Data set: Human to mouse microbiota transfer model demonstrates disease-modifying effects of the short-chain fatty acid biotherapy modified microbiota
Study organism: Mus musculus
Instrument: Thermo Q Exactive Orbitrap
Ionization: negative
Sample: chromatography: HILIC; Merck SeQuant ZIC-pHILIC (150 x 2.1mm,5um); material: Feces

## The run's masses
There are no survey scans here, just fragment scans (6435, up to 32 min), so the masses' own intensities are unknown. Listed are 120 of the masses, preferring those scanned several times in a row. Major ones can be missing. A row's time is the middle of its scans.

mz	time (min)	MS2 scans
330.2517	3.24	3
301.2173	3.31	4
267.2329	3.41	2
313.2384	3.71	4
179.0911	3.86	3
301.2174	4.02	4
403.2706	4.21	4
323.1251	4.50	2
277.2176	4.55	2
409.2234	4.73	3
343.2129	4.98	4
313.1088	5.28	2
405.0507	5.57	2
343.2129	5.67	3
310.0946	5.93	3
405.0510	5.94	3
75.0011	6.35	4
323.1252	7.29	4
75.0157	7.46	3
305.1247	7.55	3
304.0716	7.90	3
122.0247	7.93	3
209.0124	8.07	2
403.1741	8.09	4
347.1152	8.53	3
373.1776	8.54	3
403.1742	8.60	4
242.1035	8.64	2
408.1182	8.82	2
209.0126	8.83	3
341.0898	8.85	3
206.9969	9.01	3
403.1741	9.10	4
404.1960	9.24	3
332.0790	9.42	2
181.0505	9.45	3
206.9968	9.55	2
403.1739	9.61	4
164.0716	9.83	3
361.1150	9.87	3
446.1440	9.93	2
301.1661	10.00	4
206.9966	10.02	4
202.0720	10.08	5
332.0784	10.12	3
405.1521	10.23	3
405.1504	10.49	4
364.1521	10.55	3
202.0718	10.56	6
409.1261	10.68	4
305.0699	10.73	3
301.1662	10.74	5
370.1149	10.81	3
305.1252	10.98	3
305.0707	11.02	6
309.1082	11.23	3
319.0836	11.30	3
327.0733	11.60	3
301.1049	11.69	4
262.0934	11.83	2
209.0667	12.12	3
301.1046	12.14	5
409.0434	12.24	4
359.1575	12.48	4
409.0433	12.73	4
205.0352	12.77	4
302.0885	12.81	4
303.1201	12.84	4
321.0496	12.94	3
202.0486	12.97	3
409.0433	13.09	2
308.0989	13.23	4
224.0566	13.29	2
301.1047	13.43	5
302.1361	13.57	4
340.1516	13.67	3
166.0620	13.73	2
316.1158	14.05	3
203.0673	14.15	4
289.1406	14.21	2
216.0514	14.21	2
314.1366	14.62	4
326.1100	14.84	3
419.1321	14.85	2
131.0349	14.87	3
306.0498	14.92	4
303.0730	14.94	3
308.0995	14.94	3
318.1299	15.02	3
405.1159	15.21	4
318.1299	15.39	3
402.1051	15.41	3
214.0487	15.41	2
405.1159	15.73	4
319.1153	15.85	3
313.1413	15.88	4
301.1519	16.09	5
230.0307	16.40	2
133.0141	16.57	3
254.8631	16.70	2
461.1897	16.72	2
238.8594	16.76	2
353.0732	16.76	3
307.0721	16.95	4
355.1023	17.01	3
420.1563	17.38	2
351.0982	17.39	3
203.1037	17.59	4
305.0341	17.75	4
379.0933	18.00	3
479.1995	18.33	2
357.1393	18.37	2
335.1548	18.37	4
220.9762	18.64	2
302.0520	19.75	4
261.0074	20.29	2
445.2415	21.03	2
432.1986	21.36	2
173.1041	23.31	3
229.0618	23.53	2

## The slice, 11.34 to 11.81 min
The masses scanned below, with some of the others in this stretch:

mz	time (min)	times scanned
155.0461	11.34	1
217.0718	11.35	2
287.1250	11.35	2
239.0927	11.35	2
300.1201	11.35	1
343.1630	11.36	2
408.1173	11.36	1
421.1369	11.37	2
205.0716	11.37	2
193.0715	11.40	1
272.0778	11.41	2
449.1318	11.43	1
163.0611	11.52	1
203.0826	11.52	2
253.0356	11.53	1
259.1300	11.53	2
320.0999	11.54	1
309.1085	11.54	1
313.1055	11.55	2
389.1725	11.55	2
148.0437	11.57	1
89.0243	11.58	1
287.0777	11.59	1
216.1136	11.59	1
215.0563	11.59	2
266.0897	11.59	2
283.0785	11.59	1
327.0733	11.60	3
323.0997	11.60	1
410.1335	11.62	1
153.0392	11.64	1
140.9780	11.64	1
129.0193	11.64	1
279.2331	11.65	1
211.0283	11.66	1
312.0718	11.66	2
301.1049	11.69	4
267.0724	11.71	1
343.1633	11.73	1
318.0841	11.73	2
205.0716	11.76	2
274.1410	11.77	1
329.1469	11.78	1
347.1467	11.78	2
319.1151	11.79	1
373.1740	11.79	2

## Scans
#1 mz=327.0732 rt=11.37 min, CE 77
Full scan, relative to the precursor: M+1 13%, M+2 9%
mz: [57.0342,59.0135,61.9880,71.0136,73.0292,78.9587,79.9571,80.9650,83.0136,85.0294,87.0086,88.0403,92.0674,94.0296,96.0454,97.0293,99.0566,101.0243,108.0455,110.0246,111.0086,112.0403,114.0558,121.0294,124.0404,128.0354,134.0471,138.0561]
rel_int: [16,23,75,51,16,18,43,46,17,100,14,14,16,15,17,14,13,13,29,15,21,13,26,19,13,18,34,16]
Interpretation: Small ions: 138.0561 C7H8NO2-, 134.0471 C5H4N5-, 128.0354 C5H6NO3-, 124.0404 C6H6NO2-, 114.0558 C5H8NO2-, 112.0403 C5H6NO2-, 111.0086 C5H3O3-, 110.0246 C5H4NO2-, 108.0455 C6H6NO-, 101.0243 C4H5O3-, 99.0566 C4H7N2O-, 97.0293 C5H5O2-, 96.0454 C5H6NO-, 94.0296 C5H4NO-, 88.0403 C3H6NO2-, 87.0086 C3H3O3-, 85.0294 C4H5O2-, 83.0136 C4H3O2-, 73.0292 C3H5O2-, 71.0136 C3H3O2-, 59.0135 C2H3O2-, 57.0342 C3H5O-. Ranked ion formulas (unconfirmed): C15H11N4O5- 0.20.

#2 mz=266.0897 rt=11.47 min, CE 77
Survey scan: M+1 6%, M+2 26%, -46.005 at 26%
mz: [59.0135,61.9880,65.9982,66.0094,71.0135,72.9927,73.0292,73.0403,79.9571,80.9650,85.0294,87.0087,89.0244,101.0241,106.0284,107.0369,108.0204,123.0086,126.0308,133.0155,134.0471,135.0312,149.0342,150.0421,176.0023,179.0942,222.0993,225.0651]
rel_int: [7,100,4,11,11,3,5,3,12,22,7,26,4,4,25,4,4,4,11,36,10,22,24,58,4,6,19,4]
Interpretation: Composition C10H12N5O4-; not identified further.
Peaks: m/z 59.0135 C2H3O2-; m/z 71.0135 C3H3O2- (C7H9N5O2 lost); m/z 73.0292 C3H5O2- (C7H7N5O2 lost); m/z 85.0294 C4H5O2- (C6H7N5O2 lost); m/z 87.0087 C3H3O3- (C7H9N5O lost); m/z 89.0244 C3H5O3- (C7H7N5O lost); m/z 101.0241 C4H5O3- (C6H7N5O lost); m/z 106.0284 C4H2N4-•; m/z 107.0369 C4H3N4- (C6H9NO4 lost); m/z 108.0204 C4H2N3O- (C6H10N2O3 lost); m/z 126.0308 C4H4N3O2- (C6H8N2O2 lost); m/z 134.0471 C5H4N5- (C5H8O4 lost); m/z 135.0312 C5H3N4O- (C5H9NO3 lost); m/z 149.0342 C5H3N5O-•; m/z 150.0421 C5H4N5O- (C5H8O3 lost); m/z 179.0942 C8H11N4O- (C2HNO3 lost); m/z 222.0993 C9H12N5O2- (CO2 lost)

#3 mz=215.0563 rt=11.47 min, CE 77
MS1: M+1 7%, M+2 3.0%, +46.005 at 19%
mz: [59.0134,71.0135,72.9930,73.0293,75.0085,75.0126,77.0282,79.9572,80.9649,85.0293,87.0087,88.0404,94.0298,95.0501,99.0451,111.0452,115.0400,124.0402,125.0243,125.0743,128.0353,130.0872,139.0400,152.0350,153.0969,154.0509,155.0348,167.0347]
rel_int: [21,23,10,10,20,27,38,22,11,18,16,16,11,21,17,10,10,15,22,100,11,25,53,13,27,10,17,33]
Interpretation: Composition C9H11O6-; not identified further. Much of the strong signal is not assigned to this ion.

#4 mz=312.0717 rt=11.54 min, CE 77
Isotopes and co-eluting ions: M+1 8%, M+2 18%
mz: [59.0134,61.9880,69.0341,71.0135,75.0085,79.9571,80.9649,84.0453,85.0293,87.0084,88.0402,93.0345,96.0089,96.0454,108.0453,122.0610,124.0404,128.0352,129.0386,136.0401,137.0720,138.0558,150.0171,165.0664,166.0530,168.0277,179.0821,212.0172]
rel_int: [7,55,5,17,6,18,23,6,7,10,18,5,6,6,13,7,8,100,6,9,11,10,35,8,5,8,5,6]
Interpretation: Ranked ion formulas (unconfirmed): C13H14NO8- 0.70. If C13H14NO8-: fragment formulas: 138.0558 C7H8NO2-, 136.0401 C7H6NO2-, 128.0352 C5H6NO3-, 124.0404 C6H6NO2-, 122.0610 C7H8NO-, 108.0453 C6H6NO-, 96.0454 C5H6NO-, 96.0089 C4H2NO2-, 93.0345 C6H5O-, 88.0402 C3H6NO2-, 87.0084 C3H3O3-, 85.0293 C4H5O2-, 84.0453 C4H6NO-, 75.0085 C2H3O3-, 71.0135 C3H3O2-, 69.0341 C4H5O-, 59.0134 C2H3O2-.

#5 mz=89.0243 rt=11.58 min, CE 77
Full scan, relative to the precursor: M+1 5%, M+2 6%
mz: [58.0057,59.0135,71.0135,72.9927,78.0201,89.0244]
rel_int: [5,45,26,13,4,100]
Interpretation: Composition C3H5O3-; not identified further. Class: Organooxygen compounds.
Peaks: m/z 59.0135 C2H3O2- (CH2O lost); m/z 71.0135 C3H3O2- (H2O lost); m/z 72.9927 C2HO3- (CH4 lost); m/z 89.0244 precursor

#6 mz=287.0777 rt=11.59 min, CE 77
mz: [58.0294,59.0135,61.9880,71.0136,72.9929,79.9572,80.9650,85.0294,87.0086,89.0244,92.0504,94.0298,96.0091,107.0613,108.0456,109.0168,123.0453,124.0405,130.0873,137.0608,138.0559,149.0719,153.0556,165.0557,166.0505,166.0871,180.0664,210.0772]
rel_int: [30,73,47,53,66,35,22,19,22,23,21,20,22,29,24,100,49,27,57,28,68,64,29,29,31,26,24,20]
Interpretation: Small ions: 153.0556 C8H9O3-, 138.0559 C7H8NO2-, 137.0608 C8H9O2-, 124.0405 C6H6NO2-, 123.0453 C7H7O2-, 108.0456 C6H6NO-, 107.0613 C6H7N2-, 96.0091 C4H2NO2-, 94.0298 C5H4NO-, 92.0504 C6H6N-, 89.0244 C3H5O3-, 87.0086 C3H3O3-, 85.0294 C4H5O2-, 72.9929 C2HO3-, 71.0136 C3H3O2-, 59.0135 C2H3O2-, 58.0294 C2H4NO-. The spectrum may be mixed.

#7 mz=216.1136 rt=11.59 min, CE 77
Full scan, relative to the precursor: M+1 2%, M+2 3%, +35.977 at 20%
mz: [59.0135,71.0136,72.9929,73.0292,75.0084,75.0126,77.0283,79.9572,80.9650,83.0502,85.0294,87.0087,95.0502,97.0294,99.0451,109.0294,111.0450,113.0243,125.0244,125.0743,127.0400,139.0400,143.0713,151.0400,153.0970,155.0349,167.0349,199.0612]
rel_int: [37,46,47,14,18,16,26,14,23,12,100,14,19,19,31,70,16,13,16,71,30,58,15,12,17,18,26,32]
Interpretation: Small ions: 95.0502 C6H7O-, 83.0502 C5H7O-.

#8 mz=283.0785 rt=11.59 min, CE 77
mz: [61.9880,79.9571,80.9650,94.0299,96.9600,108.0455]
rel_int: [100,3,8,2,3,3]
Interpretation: Reads as inorganic or metal-containing ion.

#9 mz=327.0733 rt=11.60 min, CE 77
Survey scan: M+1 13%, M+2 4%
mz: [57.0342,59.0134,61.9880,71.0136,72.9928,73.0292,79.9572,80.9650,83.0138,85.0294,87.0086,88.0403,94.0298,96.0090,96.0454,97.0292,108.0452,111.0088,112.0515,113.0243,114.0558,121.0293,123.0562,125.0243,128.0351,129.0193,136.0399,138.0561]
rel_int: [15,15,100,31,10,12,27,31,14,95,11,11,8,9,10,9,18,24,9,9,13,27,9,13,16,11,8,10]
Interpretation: Small ions: 138.0561 C7H8NO2-, 129.0193 C5H5O4-, 128.0351 C5H6NO3-, 125.0243 C6H5O3-, 123.0562 C6H7N2O-, 114.0558 C5H8NO2-, 113.0243 C5H5O3-, 112.0515 C4H6N3O-, 111.0088 C5H3O3-, 108.0452 C6H6NO-, 97.0292 C5H5O2-, 96.0454 C5H6NO-, 96.0090 C4H2NO2-, 94.0298 C5H4NO-, 88.0403 C3H6NO2-, 87.0086 C3H3O3-, 85.0294 C4H5O2-, 83.0138 C4H3O2-, 73.0292 C3H5O2-, 72.9928 C2HO3-, 71.0136 C3H3O2-, 59.0134 C2H3O2-, 57.0342 C3H5O-.

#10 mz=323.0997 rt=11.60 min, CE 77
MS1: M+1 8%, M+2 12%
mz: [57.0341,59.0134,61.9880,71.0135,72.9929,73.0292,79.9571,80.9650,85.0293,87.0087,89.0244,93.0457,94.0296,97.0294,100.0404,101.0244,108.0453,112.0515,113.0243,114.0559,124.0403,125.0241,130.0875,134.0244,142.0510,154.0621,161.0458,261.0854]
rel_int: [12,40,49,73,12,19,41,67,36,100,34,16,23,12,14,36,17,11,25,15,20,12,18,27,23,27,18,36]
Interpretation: Ion formula probably C12H19O10-.
Peaks: m/z 57.0341 C3H5O-; m/z 59.0134 C2H3O2-; m/z 71.0135 C3H3O2-; m/z 72.9929 C2HO3-; m/z 73.0292 C3H5O2-; m/z 85.0293 C4H5O2-; m/z 87.0087 C3H3O3-; m/z 89.0244 C3H5O3-; m/z 97.0294 C5H5O2-; m/z 101.0244 C4H5O3-; m/z 113.0243 C5H5O3-; m/z 125.0241 C6H5O3- (C6H14O7 lost); m/z 161.0458 C6H9O5- (C6H10O5 lost)

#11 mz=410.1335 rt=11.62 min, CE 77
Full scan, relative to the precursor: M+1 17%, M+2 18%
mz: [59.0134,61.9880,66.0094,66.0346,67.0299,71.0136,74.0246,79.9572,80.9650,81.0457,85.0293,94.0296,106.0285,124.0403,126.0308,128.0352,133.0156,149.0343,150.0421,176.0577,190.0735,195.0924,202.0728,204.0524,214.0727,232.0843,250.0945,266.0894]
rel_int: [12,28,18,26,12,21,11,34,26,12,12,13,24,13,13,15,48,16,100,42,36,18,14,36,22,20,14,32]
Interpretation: Small ions: 128.0352 C5H6NO3-, 124.0403 C6H6NO2-, 94.0296 C5H4NO-, 85.0293 C4H5O2-, 81.0457 C4H5N2-, 74.0246 C2H4NO2-, 71.0136 C3H3O2-, 67.0299 C3H3N2-, 66.0346 C4H4N-, 59.0134 C2H3O2-.

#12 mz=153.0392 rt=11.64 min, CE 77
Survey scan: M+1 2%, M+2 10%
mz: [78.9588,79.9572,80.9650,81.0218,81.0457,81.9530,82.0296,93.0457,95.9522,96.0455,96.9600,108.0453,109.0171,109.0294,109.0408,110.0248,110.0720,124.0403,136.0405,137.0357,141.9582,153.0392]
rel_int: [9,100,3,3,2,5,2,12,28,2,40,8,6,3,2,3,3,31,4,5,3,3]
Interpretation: No annotation.

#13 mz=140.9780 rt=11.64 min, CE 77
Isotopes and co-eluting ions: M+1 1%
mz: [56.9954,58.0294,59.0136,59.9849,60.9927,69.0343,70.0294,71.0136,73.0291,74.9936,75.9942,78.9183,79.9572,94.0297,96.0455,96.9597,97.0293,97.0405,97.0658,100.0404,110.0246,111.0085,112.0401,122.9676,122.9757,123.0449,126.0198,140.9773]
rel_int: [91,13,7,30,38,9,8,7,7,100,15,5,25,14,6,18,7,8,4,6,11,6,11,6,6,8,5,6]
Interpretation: Unknown.

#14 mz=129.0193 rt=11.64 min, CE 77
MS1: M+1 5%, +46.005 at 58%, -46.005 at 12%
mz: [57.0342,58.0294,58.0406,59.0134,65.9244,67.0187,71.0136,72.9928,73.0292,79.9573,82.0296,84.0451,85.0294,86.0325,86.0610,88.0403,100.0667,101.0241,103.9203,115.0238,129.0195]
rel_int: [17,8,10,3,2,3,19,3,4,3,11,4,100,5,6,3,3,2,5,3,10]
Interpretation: Composition C5H5O4-; not identified further.
Peaks: m/z 57.0342 C3H5O- (C2O3 lost); m/z 71.0136 C3H3O2- (C2H2O2 lost); m/z 85.0294 C4H5O2- (CO2 lost); m/z 129.0195 precursor

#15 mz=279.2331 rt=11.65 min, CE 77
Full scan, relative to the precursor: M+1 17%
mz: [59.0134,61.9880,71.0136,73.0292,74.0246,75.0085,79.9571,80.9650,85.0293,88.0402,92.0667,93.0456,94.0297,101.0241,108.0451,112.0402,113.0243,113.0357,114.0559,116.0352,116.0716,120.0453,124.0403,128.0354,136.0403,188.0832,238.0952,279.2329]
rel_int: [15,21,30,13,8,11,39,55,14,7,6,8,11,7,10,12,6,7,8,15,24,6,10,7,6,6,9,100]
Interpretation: Small ions: 85.0293 C4H5O2-, 75.0085 C2H3O3-, 74.0246 C2H4NO2-, 73.0292 C3H5O2-, 71.0136 C3H3O2-, 59.0134 C2H3O2-.

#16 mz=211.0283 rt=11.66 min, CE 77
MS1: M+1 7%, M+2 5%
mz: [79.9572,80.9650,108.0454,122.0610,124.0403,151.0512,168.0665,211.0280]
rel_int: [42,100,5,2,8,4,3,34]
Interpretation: Ranked ion formulas (unconfirmed): C6H11O6S- 0.61. The first would be C6H12O6S as [M-H]-.

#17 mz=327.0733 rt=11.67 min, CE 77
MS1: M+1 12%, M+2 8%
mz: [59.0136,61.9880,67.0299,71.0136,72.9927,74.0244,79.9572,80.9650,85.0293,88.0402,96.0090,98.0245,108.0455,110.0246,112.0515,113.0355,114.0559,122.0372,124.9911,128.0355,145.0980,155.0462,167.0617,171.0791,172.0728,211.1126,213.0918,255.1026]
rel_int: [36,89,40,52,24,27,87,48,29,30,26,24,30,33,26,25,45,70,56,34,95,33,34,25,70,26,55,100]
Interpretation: Small ions: 172.0728 C6H10N3O3-, 167.0617 C11H7N2-, 155.0462 C6H7N2O3-, 145.0980 C6H13N2O2-, 128.0355 C5H6NO3-, 114.0559 C5H8NO2-, 113.0355 C4H5N2O2-, 112.0515 C4H6N3O-, 110.0246 C5H4NO2-, 108.0455 C6H6NO-, 98.0245 C4H4NO2-, 96.0090 C4H2NO2-, 88.0402 C3H6NO2-, 85.0293 C4H5O2-, 74.0244 C2H4NO2-, 72.9927 C2HO3-, 71.0136 C3H3O2-, 67.0299 C3H3N2-, 59.0136 C2H3O2-.

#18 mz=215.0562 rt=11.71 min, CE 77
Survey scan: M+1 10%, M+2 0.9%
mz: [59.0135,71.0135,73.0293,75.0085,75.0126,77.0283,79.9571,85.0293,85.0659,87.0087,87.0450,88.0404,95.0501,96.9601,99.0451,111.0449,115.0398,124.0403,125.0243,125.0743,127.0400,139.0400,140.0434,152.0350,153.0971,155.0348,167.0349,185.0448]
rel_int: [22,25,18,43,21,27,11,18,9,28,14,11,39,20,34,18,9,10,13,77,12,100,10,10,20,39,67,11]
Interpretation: Composition C9H11O6-; not identified further.
Peaks: m/z 59.0135 C2H3O2- (C7H8O4 lost); m/z 71.0135 C3H3O2- (C6H8O4 lost); m/z 73.0293 C3H5O2- (C6H6O4 lost); m/z 75.0085 C2H3O3- (C7H8O3 lost); m/z 85.0293 C4H5O2- (C5H6O4 lost); m/z 85.0659 C5H9O- (C4H2O5 lost); m/z 87.0087 C3H3O3- (C6H8O3 lost); m/z 87.0450 C4H7O2- (C5H4O4 lost); m/z 95.0501 C6H7O- (C3H4O5 lost); m/z 99.0451 C5H7O2- (C4H4O4 lost); m/z 111.0449 C6H7O2- (C3H4O4 lost); m/z 115.0398 C5H7O3- (C4H4O3 lost); m/z 125.0243 C6H5O3- (C3H6O3 lost); m/z 127.0400 C6H7O3- (C3H4O3 lost); m/z 139.0400 C7H7O3- (C2H4O3 lost); m/z 155.0348 C7H7O4- (C2H4O2 lost); m/z 167.0349 C8H7O4- (CH4O2 lost); m/z 185.0448 C8H9O5- (CH2O lost)

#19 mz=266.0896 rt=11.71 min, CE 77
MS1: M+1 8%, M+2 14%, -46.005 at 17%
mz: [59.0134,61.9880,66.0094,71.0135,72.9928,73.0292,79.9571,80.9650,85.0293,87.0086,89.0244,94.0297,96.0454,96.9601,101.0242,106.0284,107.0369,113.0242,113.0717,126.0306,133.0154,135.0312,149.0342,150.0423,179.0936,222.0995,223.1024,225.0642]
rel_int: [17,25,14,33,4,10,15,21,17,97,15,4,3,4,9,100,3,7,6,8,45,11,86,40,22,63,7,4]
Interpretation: Composition C10H12N5O4-; not identified further.
Peaks: m/z 59.0134 C2H3O2-; m/z 71.0135 C3H3O2- (C7H9N5O2 lost); m/z 73.0292 C3H5O2- (C7H7N5O2 lost); m/z 85.0293 C4H5O2- (C6H7N5O2 lost); m/z 87.0086 C3H3O3- (C7H9N5O lost); m/z 89.0244 C3H5O3- (C7H7N5O lost); m/z 94.0297 C5H4NO- (C5H8N4O3 lost); m/z 101.0242 C4H5O3- (C6H7N5O lost); m/z 106.0284 C4H2N4-•; m/z 113.0242 C5H5O3- (C5H7N5O lost); m/z 113.0717 C5H9N2O- (C5H3N3O3 lost); m/z 126.0306 C4H4N3O2- (C6H8N2O2 lost); m/z 135.0312 C5H3N4O- (C5H9NO3 lost); m/z 149.0342 C5H3N5O-•; m/z 150.0423 C5H4N5O- (C5H8O3 lost); m/z 179.0936 C8H11N4O- (C2HNO3 lost); m/z 222.0995 C9H12N5O2- (CO2 lost)

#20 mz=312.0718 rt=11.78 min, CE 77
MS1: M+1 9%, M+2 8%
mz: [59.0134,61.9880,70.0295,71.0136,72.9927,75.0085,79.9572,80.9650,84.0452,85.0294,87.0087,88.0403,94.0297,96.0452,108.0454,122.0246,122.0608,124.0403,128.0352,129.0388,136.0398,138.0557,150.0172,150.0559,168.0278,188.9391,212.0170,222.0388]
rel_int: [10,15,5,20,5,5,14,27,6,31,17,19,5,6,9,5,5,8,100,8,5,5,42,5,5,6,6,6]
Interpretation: The ion is best explained as C13H14NO8-.
Peaks: m/z 59.0134 C2H3O2-; m/z 70.0295 C3H4NO-; m/z 71.0136 C3H3O2-; m/z 72.9927 C2HO3-; m/z 75.0085 C2H3O3-; m/z 84.0452 C4H6NO-; m/z 85.0294 C4H5O2-; m/z 87.0087 C3H3O3-; m/z 88.0403 C3H6NO2-; m/z 94.0297 C5H4NO-; m/z 96.0452 C5H6NO-; m/z 108.0454 C6H6NO-; m/z 122.0246 C6H4NO2- (C7H10O6 lost); m/z 122.0608 C7H8NO- (C6H6O7 lost); m/z 124.0403 C6H6NO2- (C7H8O6 lost); m/z 128.0352 C5H6NO3- (C8H8O5 lost); m/z 136.0398 C7H6NO2- (C6H8O6 lost); m/z 138.0557 C7H8NO2- (C6H6O6 lost); m/z 150.0559 C8H8NO2- (C5H6O6 lost)

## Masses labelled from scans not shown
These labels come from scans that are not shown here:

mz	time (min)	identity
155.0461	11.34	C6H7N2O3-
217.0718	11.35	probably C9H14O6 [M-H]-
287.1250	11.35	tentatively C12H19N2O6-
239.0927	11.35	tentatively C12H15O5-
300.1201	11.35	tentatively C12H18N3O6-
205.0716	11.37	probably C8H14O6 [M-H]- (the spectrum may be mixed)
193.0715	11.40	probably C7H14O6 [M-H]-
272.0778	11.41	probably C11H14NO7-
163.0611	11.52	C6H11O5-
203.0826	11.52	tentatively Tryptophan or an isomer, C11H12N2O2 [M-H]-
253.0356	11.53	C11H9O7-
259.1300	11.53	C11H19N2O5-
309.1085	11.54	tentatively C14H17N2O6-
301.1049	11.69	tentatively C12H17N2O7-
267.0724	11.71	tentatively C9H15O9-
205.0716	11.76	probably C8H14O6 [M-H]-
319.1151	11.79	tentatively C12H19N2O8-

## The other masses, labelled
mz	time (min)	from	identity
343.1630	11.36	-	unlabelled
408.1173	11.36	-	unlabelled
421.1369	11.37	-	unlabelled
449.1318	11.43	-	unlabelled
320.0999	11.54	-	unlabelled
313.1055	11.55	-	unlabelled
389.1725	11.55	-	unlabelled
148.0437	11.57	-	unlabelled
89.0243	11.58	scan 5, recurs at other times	C3H5O3- (perhaps background, or a peak's tail)
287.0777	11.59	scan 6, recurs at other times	unlabelled (perhaps background, or a peak's tail)
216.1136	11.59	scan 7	unlabelled
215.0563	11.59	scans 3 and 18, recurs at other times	probably C9H11O6- (the spectrum may be mixed) (perhaps background, or a peak's tail)
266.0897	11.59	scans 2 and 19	C10H12N5O4-
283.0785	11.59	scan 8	probably an inorganic or metal-containing ion
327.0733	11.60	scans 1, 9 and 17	unlabelled
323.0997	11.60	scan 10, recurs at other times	tentatively C12H19O10- (perhaps background, or a peak's tail)
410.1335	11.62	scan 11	unlabelled
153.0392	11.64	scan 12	unlabelled
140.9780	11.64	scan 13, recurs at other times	unlabelled (perhaps background, or a peak's tail)
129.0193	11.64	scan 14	C5H5O4-
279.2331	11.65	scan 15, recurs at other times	unlabelled (perhaps background, or a peak's tail)
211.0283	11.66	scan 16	unlabelled
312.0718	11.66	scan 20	C13H14NO8-
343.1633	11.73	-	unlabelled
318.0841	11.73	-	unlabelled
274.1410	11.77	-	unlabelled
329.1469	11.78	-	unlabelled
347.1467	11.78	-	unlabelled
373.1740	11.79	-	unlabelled